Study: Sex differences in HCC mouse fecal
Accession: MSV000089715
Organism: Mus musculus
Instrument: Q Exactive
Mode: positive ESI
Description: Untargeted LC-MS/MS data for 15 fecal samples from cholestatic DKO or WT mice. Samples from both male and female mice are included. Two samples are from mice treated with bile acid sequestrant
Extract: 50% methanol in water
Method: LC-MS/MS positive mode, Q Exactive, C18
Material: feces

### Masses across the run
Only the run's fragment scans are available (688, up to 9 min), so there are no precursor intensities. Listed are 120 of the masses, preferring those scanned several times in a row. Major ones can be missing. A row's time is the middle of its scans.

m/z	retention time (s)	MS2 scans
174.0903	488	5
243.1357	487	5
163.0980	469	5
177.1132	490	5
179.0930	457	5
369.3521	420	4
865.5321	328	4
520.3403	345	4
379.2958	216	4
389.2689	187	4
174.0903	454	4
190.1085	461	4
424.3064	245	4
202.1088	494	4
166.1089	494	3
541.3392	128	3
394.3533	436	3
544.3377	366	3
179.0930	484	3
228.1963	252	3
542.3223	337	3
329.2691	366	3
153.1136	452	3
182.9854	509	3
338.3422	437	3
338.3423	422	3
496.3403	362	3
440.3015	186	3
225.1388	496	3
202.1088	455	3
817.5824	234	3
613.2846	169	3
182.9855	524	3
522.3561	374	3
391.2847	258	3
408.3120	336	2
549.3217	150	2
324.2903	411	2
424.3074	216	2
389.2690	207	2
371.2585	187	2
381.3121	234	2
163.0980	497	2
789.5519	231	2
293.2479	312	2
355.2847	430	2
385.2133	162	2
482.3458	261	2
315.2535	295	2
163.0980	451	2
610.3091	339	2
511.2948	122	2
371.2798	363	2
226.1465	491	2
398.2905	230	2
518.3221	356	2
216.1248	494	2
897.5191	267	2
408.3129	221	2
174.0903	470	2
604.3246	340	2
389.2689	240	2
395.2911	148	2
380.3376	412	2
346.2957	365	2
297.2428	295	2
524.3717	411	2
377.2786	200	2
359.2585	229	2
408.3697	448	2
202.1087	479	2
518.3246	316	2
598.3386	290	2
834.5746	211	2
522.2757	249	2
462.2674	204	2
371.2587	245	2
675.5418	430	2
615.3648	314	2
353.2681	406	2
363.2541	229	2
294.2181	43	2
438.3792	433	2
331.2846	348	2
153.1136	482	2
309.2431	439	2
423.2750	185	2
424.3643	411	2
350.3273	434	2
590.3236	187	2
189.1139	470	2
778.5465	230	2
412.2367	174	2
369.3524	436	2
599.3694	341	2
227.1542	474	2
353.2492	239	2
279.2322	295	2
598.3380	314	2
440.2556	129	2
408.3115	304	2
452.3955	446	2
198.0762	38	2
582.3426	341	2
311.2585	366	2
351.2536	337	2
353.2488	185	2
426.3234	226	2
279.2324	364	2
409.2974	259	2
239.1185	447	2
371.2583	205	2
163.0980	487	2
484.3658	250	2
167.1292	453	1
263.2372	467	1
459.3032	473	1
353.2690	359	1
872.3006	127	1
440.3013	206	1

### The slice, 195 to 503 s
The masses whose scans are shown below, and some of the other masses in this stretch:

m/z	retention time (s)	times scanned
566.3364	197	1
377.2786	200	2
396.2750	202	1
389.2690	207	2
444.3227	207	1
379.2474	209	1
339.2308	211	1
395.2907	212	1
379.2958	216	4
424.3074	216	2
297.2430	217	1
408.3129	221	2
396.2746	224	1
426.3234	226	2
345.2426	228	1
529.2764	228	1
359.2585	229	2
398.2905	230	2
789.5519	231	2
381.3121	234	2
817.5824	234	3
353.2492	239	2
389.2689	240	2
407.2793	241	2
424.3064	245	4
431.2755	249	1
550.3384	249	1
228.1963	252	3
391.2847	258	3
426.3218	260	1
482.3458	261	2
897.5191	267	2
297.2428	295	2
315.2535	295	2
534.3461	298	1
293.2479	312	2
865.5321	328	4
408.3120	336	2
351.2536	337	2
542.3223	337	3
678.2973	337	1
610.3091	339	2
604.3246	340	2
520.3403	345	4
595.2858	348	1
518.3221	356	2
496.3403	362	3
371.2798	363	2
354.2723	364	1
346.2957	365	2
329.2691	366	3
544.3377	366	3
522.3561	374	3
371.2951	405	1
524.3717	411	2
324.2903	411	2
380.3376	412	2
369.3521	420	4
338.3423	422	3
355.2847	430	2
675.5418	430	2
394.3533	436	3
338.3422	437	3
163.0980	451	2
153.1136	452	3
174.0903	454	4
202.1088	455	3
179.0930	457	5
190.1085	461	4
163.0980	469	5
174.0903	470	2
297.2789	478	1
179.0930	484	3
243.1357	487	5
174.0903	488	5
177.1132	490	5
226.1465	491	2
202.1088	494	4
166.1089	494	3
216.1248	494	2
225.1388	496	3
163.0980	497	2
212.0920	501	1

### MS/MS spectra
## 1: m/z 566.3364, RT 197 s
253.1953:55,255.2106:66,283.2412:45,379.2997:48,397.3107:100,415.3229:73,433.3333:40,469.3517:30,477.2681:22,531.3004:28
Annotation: C27H52NO9S+; most likely C27H48O9S as [M+NH4]+. No structure assigned.

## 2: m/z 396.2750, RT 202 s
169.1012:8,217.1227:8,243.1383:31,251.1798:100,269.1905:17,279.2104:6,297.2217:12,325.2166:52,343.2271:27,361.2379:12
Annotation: C22H38NO5+; most likely C22H34O5 as [M+NH4]+. No structure assigned. Estimated probability 0.99. Likely class: Steroids and steroid derivatives.
Chance of each structure for C22H34O5 [M+NH4]+:
- CC(C(=O)O)C1CCC2C3C(O)CC4CC(O)CCC4(C)C3CC(=O)C12C 15%
- none of these 85%
Peaks:
- 169.1012: C13H13+
- 217.1227: C14H17O2+
- 251.1798: C19H23+
- 269.1905: C19H25O+
- 279.2104: C21H27+
- 297.2217: C21H29O+
- 325.2166: C22H29O2+
- 343.2271: C22H31O3+ loss of 2 H2O + NH3
- 361.2379: C22H33O4+ loss of H2O + NH3

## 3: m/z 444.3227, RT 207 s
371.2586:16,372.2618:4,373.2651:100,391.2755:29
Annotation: Ion formula probably C26H42N3O3+. Estimated probability 0.52.
Peaks:
- 371.2586: C24H35O3+ loss of C2H7N3
- 373.2651: C26H33N2+
- 391.2755: C26H35N2O+ loss of 2 H2O + NH3

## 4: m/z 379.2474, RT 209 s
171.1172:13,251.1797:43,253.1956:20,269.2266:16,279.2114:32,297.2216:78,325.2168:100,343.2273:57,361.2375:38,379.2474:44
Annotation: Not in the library, but it fragments like 3a-7,12-diketo-cholanic-acid (CC(CCC(=O)O)C1CCC2C3C(=O)CC4CC(O)CCC4(C)C3CC(=O)C12C) offset by -26.0157 = -C2H2. So [M+H]+ of C22H34O5. The scaffold is a hypothesis.
Peaks:
- 171.1172: C13H15+
- 279.2114: C21H27+
- 297.2216: C21H29O+
- 325.2168: C22H29O2+ loss of 3 H2O
- 343.2273: C22H31O3+ loss of 2 H2O
- 361.2375: C22H33O4+ loss of H2O
- 379.2474: C22H35O5+ precursor

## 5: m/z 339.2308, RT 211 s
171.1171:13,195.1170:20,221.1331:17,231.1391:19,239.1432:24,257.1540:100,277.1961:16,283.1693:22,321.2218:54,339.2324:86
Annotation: Ion formula probably C23H31O2+. Estimated probability 0.81.
Peaks:
- 171.1171: C13H15+ loss of C10H16O2
- 195.1170: C15H15+ loss of C8H16O2
- 221.1331: C17H17+ loss of C6H14O2
- 231.1391: C15H19O2+ loss of C8H12
- 239.1432: C17H19O+ loss of C6H12O
- 257.1540: C17H21O2+ loss of C6H10
- 277.1961: C21H25+ loss of C2H6O2
- 283.1693: C19H23O2+ loss of C4H8
- 321.2218: C23H29O+ loss of H2O
- 339.2324: C23H31O2+ precursor

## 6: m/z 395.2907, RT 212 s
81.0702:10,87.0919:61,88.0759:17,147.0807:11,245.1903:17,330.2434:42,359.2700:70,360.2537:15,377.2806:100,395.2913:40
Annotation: C22H39N2O4+; most likely C22H38N2O4 as [M+H]+. No structure assigned. Estimated probability 0.80.
Peaks:
- 81.0702: C6H9+
- 87.0919: C4H11N2+
- 88.0759: C4H10NO+
- 147.0807: C10H11O+
- 245.1903: C17H25O+ loss of C5H14N2O3
- 330.2434: C21H32NO2+
- 359.2700: C22H35N2O2+ loss of 2 H2O
- 360.2537: C22H34NO3+ loss of H2O + NH3
- 377.2806: C22H37N2O3+ loss of H2O
- 395.2913: C22H39N2O4+ precursor

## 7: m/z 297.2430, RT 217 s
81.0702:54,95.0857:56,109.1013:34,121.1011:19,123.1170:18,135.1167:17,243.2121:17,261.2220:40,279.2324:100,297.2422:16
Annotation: Ion formula C18H33O3+; adduct and structure open. Estimated probability 1.00.
Peaks:
- 81.0702: C6H9+
- 95.0857: C7H11+
- 109.1013: C8H13+ loss of C10H20O3
- 121.1011: C9H13+ loss of C9H20O3
- 123.1170: C9H15+ loss of C9H18O3
- 135.1167: C10H15+ loss of C8H18O3
- 243.2121: C18H27+ loss of 3 H2O
- 261.2220: C18H29O+ loss of 2 H2O
- 279.2324: C18H31O2+ loss of H2O
- 297.2422: C18H33O3+ precursor

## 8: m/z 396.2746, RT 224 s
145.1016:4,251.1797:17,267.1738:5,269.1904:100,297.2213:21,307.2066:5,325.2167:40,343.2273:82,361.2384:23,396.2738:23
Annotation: C22H38NO5+; most likely C22H34O5 as [M+NH4]+. No structure assigned. Estimated probability 0.94. Likely class: Steroids and steroid derivatives.
Chance of each structure for C22H34O5 [M+NH4]+:
- CC(C(=O)O)C1CCC2C3C(O)CC4CC(=O)CCC4(C)C3CC(O)C12C (in silico) 14%
- CC(C(=O)O)C1CCC2C3C(=O)CC4CC(O)CCC4(C)C3C(O)CC12C 12%
- none of these 74%
Peaks:
- 145.1016: C11H13+
- 251.1797: C19H23+
- 267.1738: C19H23O+
- 269.1904: C19H25O+
- 297.2213: C21H29O+
- 307.2066: C22H27O+
- 325.2167: C22H29O2+
- 343.2273: C22H31O3+ loss of 2 H2O + NH3
- 361.2384: C22H33O4+ loss of H2O + NH3
- 396.2738: C22H38NO5+ precursor

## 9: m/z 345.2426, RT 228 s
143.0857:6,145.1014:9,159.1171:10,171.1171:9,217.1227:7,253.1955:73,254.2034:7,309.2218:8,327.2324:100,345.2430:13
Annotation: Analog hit: androstanedione | CC12CCC3C(CCC4CC(=O)CCC43C)C1CCC2=O | [M+H]+ | delta +56.0262 | +C3H4O. Formula C22H32O3, [M+H]+. Treat the relationship as a lead only.
Peaks:
- 145.1014: C11H13+
- 159.1171: C12H15+ loss of C10H18O3
- 171.1171: C13H15+ loss of C9H18O3
- 217.1227: C14H17O2+ loss of C8H16O
- 253.1955: C19H25+ loss of C3H8O3
- 309.2218: C22H29O+ loss of 2 H2O
- 327.2324: C22H31O2+ loss of H2O
- 345.2430: C22H33O3+ precursor

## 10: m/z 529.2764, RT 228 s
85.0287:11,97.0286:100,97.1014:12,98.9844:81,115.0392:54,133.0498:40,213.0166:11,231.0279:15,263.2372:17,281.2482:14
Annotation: Tentative formulas, best first: C23H46O11P+, score 0.64; C28H42NaO8+, score 0.12. Top candidate: [M+H]+ of C23H45O11P. Under C23H46O11P+: peaks explained: 281.2482 C18H33O2+, 263.2372 C18H31O+, 213.0166 C5H10O7P+, 133.0498 C5H9O4+, 115.0392 C5H7O3+, 98.9844 H4O4P+, 97.1014 C7H13+, 97.0286 C5H5O2+, 85.0287 C4H5O2+.

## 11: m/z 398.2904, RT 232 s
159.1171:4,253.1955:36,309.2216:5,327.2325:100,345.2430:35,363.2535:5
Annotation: C22H40NO5+; most likely C22H36O5 as [M+NH4]+. No structure assigned. Estimated probability 0.97. Likely class: Steroids and steroid derivatives.
Chance of each structure for C22H36O5 [M+NH4]+:
- Bisnorcholic acid, CC(C(=O)O)C1CCC2C3C(O)CC4CC(O)CCC4(C)C3CC(O)C12C 40%
- Dinoravicholic acid, CC(C(=O)O)C1C(O)CC2C3C(O)CC4CC(O)CCC4(C)C3CCC21C 8%
- Dinorhyocholic acid, CC(C(=O)O)C1CCC2C3C(O)C(O)C4CC(O)CCC4(C)C3CCC12C 5%
- none of these 47%
Peaks:
- 159.1171: C12H15+
- 253.1955: C19H25+
- 309.2216: C22H29O+
- 327.2325: C22H31O2+
- 345.2430: C22H33O3+ loss of 2 H2O + NH3
- 363.2535: C22H35O4+ loss of H2O + NH3

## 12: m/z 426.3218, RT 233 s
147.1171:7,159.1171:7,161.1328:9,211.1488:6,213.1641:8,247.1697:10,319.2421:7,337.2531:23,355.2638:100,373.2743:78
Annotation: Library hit: cholic acid; C24H40O5; [M+NH4]+; CC(CCC(=O)O)C1CCC2C3C(O)CC4CC(O)CCC4(C)C3CC(O)C12C. Belongs to Lipids and lipid-like molecules / Steroids and steroid derivatives.
Peaks:
- 147.1171: C11H15+
- 159.1171: C12H15+
- 161.1328: C12H17+
- 211.1488: C16H19+
- 213.1641: C16H21+
- 337.2531: C24H33O+
- 355.2638: C24H35O2+
- 373.2743: C24H37O3+ loss of 2 H2O + NH3

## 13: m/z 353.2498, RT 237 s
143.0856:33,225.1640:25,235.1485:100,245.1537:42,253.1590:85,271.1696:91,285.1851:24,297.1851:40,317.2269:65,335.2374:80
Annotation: Low-mass fragments fit 143.0856 C11H11+.

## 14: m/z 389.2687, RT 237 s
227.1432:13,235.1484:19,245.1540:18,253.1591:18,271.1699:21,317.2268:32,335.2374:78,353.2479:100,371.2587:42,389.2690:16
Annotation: Ion formula C24H37O4+; adduct and structure open. Estimated probability 1.00. Likely class: Steroids and steroid derivatives.
Peaks:
- 227.1432: C16H19O+ loss of C8H18O3
- 245.1540: C16H21O2+ loss of C8H16O2
- 271.1699: C18H23O2+ loss of C6H14O2
- 317.2268: C24H29+
- 335.2374: C24H31O+ loss of 3 H2O
- 353.2479: C24H33O2+ loss of 2 H2O
- 371.2587: C24H35O3+ loss of H2O
- 389.2690: C24H37O4+ precursor

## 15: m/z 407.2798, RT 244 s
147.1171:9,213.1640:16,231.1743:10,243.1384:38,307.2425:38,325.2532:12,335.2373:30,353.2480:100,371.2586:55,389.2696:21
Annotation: 3-alpha-7-beta-12-keto, C24H38O5, [M+H]+, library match (level 2). SMILES CC(CCC(=O)O)C1CCC2C3C(O)CC4CC(O)CCC4(C)C3CC(=O)C12C. Compound class: Lipids and lipid-like molecules / Steroids and steroid derivatives.
Peaks:
- 147.1171: C11H15+
- 213.1640: C16H21+ loss of C8H18O5
- 231.1743: C16H23O+ loss of C8H16O4
- 307.2425: C23H31+
- 325.2532: C23H33O+
- 335.2373: C24H31O+
- 353.2480: C24H33O2+ loss of 3 H2O
- 371.2586: C24H35O3+ loss of 2 H2O
- 389.2696: C24H37O4+ loss of H2O

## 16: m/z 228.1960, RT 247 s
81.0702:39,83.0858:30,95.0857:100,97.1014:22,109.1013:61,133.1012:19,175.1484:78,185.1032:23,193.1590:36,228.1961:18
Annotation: Ion formula C13H26NO2+; adduct and structure open. Estimated probability 1.00. Likely class: Fatty Acyls.
Peaks:
- 81.0702: C6H9+ loss of C7H17NO2
- 83.0858: C6H11+ loss of C7H15NO2
- 95.0857: C7H11+ loss of C6H15NO2
- 97.1014: C7H13+ loss of C6H13NO2
- 109.1013: C8H13+ loss of C5H13NO2
- 133.1012: C10H13+
- 175.1484: C13H19+ loss of 2 H2O + NH3
- 193.1590: C13H21O+ loss of H2O + NH3
- 228.1961: C13H26NO2+ precursor

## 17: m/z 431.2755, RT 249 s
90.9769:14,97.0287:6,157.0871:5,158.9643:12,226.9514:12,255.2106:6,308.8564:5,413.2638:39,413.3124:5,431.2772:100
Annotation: Ion formula probably C24H40NaO5+.

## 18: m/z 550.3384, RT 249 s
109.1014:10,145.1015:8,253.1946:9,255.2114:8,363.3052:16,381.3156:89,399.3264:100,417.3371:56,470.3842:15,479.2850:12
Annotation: C27H52NO8S+; most likely C27H48O8S as [M+NH4]+. No structure assigned.

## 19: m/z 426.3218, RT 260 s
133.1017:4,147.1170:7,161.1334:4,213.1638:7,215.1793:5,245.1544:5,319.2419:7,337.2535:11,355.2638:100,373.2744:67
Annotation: Level 2: cholic acid | C24H40O5 | [M+NH4]+ | CC(CCC(=O)O)C1CCC2C3C(O)CC4CC(O)CCC4(C)C3CC(O)C12C No standard was run, so an isomer is possible. Belongs to Lipids and lipid-like molecules > Steroids and steroid derivatives.
Peaks:
- 133.1017: C10H13+
- 147.1170: C11H15+
- 161.1334: C12H17+
- 213.1638: C16H21+
- 215.1793: C16H23+
- 337.2535: C24H33O+
- 355.2638: C24H35O2+
- 373.2744: C24H37O3+ loss of 2 H2O + NH3

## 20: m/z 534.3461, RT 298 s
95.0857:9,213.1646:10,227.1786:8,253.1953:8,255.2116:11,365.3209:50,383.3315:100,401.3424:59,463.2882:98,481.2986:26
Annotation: C27H52NO7S+; most likely C27H48O7S as [M+NH4]+. No structure assigned.

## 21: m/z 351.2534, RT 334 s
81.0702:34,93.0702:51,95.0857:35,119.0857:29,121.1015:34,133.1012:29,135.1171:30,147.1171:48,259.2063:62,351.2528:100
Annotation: C21H35O4+; most likely C21H34O4 as [M+H]+. No structure assigned. Estimated probability 0.92.
Peaks:
- 81.0702: C6H9+
- 93.0702: C7H9+
- 95.0857: C7H11+
- 119.0857: C9H11+
- 121.1015: C9H13+
- 133.1012: C10H13+
- 135.1171: C10H15+
- 147.1171: C11H15+
- 259.2063: C18H27O+ loss of C3H8O3
- 351.2528: C21H35O4+ precursor

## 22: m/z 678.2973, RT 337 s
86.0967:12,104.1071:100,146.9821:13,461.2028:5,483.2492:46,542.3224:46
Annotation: Low-mass fragments fit 104.1071 C5H14NO+, 86.0967 C5H12N+. Possible markers: 104.1071 (choline).

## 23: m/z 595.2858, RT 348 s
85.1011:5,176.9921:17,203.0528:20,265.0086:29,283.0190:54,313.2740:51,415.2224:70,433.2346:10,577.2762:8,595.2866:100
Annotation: Likely the lipid LPI 16:0 (C25H49O12P, [M+Na]+). Estimated probability 0.83.
Peaks:
- 85.1011: C6H13+
- 176.9921: C3H7NaO5P+
- 203.0528: C6H12NaO6+
- 265.0086: C6H11NaO8P+
- 283.0190: C6H13NaO9P+
- 313.2740: C19H37O3+
- 415.2224: C19H37NaO6P+ loss of C6H12O6
- 577.2762: C25H47NaO11P+ loss of H2O
- 595.2866: C25H49NaO12P+ precursor

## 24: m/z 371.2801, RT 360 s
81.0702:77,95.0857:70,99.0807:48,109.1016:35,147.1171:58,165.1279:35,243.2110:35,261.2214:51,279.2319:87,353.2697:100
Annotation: Likely the lipid MG 18:2;O (C21H38O5, [M+H]+). Estimated probability 0.71.
Peaks:
- 81.0702: C6H9+
- 95.0857: C7H11+
- 99.0807: C6H11O+
- 109.1016: C8H13+
- 147.1171: C11H15+
- 165.1279: C11H17O+
- 243.2110: C18H27+
- 261.2214: C18H29O+
- 279.2319: C18H31O2+ loss of C3H8O3
- 353.2697: C21H37O4+ loss of H2O

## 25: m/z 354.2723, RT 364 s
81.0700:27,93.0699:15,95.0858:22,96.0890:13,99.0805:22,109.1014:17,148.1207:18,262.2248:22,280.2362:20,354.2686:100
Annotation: Tentatively the lipid MG 18:2;O (C21H38O5, [M+H-H2O]+). The selected precursor is its M+1 isotope peak. Estimated probability 0.62.

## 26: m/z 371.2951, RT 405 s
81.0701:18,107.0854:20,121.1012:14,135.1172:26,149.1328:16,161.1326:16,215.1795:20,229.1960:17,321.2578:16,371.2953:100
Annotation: Likely Methyl Deoxycholate, COC(=O)CCC(C)C1CCC2C3CCC4CC(O)CCC4(C)C3CC(O)C12C or a close isomer (C25H42O4, [M+H-2H2O]+). Estimated probability 0.72. Likely class: Steroids and steroid derivatives.
Chance of each structure:
- Methyl Deoxycholate, COC(=O)CCC(C)C1CCC2C3CCC4CC(O)CCC4(C)C3CC(O)C12C as [M+H-2H2O]+ 21%
- COC(=O)CCC(C)C1CCC2C3CCC4CC(O)CCC4(C)C3C(O)CC12C as [M+H-2H2O]+ 6%
- COC(=O)CCC(C)C1CCC2C3C(O)CC4CC(O)CCC4(C)C3CCC12C as [M+H-2H2O]+ 6%
- COC1CCC2(C)C(CCC3C2CC(O)C2(C)C(C(C)CCC(=O)O)CCC32)C1 as [M+H-2H2O]+ 4%
- COC(=O)CCC(C)C1CCC2C3CCC4C=CCCC4(C)C3CC(O)C12C as [M+H-H2O]+ 4%
- none of these 59%
Peaks:
- 81.0701: C6H9+
- 107.0854: C8H11+
- 121.1012: C9H13+
- 135.1172: C10H15+
- 149.1328: C11H17+
- 161.1326: C12H17+
- 215.1795: C16H23+ loss of C9H16O2
- 229.1960: C17H25+ loss of C8H14O2
- 321.2578: C24H33+
- 371.2953: C25H39O2+ precursor

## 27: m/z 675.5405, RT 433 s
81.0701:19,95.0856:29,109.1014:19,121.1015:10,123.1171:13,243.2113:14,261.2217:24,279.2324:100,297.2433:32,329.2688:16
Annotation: Tentative formulas, best first: C38H75O9+, score 0.81. Top candidate: [M+H]+ of C38H74O9. Under C38H75O9+: assigned ions: 329.2688 C19H37O4+, 297.2433 C18H33O3+, 279.2324 C18H31O2+, 261.2217 C18H29O+, 243.2113 C18H27+, 123.1171 C9H15+, 121.1015 C9H13+, 109.1014 C8H13+, 95.0856 C7H11+, 81.0701 C6H9+.

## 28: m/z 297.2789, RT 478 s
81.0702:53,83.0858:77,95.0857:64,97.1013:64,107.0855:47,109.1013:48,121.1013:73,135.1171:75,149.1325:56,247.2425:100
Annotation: C19H37O2+; most likely C19H36O2 as [M+H]+. No structure assigned. Estimated probability 0.84. Likely class: Fatty Acyls.
Peaks:
- 81.0702: C6H9+
- 83.0858: C6H11+
- 95.0857: C7H11+
- 97.1013: C7H13+
- 107.0855: C8H11+
- 109.1013: C8H13+ loss of C11H24O2
- 121.1013: C9H13+
- 135.1171: C10H15+
- 149.1325: C11H17+
- 247.2425: C18H31+

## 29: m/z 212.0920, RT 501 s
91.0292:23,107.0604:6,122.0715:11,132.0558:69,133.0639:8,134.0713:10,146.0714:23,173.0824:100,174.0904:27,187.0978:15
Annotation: Low-mass fragments fit 173.0824 C9H9N4+, 146.0714 C8H8N3+, 134.0713 C7H8N3+, 132.0558 C7H6N3+, 122.0715 C6H8N3+, 107.0604 C6H7N2+, 91.0292 C5H3N2+.

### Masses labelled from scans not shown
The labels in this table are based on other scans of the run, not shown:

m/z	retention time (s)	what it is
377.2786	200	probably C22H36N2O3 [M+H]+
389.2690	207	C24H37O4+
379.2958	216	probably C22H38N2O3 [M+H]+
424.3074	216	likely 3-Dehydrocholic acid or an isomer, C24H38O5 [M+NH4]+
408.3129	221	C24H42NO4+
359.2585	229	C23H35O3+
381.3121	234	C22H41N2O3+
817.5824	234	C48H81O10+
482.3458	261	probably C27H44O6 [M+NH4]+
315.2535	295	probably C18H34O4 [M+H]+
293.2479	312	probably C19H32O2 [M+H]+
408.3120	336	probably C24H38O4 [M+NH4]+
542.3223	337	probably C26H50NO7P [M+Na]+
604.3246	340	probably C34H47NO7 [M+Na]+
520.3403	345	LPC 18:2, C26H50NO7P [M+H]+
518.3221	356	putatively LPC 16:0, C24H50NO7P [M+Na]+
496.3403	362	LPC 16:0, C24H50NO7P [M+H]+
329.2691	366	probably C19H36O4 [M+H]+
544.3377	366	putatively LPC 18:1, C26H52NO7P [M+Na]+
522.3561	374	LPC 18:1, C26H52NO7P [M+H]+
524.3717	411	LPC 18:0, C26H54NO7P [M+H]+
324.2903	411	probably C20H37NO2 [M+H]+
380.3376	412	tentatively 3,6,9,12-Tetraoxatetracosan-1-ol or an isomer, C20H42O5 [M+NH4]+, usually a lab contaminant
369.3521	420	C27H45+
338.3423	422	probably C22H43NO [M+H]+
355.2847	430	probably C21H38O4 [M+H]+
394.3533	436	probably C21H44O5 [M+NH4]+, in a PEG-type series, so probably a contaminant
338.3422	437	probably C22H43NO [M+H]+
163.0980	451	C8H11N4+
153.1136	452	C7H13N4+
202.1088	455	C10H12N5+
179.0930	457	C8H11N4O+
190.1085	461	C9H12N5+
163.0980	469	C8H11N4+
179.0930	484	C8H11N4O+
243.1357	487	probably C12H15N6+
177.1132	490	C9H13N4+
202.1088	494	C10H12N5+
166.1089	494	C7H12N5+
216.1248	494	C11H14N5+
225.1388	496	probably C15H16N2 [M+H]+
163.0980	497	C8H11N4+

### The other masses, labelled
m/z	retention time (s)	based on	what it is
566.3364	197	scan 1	probably C27H48O9S [M+NH4]+
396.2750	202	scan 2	probably C22H34O5 [M+NH4]+
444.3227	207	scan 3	tentatively C26H42N3O3+
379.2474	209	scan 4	probably C22H34O5 [M+H]+
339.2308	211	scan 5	tentatively C23H31O2+
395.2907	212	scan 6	probably C22H38N2O4 [M+H]+
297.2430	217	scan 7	C18H33O3+
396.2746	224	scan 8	probably C22H34O5 [M+NH4]+
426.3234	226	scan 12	putatively cholic acid, C24H40O5 [M+NH4]+
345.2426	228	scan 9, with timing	probably [M+H-2H2O]+ of the molecule that gives 398.2905 (C22H36O5)
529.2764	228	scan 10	unknown
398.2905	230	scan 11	probably C22H36O5 [M+NH4]+
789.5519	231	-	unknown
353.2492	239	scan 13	unknown
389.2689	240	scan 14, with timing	probably [M+H-H2O]+ of the molecule that gives 407.2793 (putatively 3-alpha-7-beta-12-keto)
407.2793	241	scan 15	putatively 3-alpha-7-beta-12-keto, C24H38O5 [M+H]+
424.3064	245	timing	probably [M+NH4]+ of the molecule that gives 407.2793 (putatively 3-alpha-7-beta-12-keto)
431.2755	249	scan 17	tentatively C24H40NaO5+
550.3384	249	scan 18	probably C27H48O8S [M+NH4]+
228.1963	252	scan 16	C13H26NO2+
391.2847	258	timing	probably [M+H-H2O]+ of the molecule that gives 426.3218 (putatively cholic acid)
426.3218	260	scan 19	putatively cholic acid, C24H40O5 [M+NH4]+
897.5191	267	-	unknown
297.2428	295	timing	probably [M+H-H2O]+ of the molecule that gives 315.2535 (C18H34O4)
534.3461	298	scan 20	probably C27H48O7S [M+NH4]+
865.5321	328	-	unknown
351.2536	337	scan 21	probably C21H34O4 [M+H]+
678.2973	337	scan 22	unknown
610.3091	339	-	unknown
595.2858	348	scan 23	likely LPI 16:0, C25H49O12P [M+Na]+
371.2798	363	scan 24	likely MG 18:2;O, C21H38O5 [M+H]+
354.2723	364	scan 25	perhaps an isotope peak of C21H37O4+
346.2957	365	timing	probably [M+NH4]+ of the molecule that gives 329.2691 (C19H36O4)
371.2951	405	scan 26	likely Methyl Deoxycholate or an isomer, C25H42O4 [M+H-2H2O]+
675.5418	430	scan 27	unknown
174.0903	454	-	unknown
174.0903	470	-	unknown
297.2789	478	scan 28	probably C19H36O2 [M+H]+
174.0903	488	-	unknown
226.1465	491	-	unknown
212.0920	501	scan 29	unknown

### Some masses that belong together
- At 230 s, 2 masses probably come from one molecule, C22H36O5: 398.2905 [M+NH4]+ and 345.2426 [M+H-2H2O]+.
- At 241 s, 3 masses probably come from one molecule, putatively 3-alpha-7-beta-12-keto (C24H38O5): 407.2793 [M+H]+, 424.3064 [M+NH4]+ and 389.2689 [M+H-H2O]+.
- At 260 s, 2 masses probably come from one molecule, putatively cholic acid (C24H40O5): 426.3218 [M+NH4]+ and 391.2847 [M+H-H2O]+.
- At 295 s, 2 masses probably come from one molecule, C18H34O4: 315.2535 [M+H]+ and 297.2428 [M+H-H2O]+.
- At 366 s, 2 masses probably come from one molecule, C19H36O4: 329.2691 [M+H]+ and 346.2957 [M+NH4]+.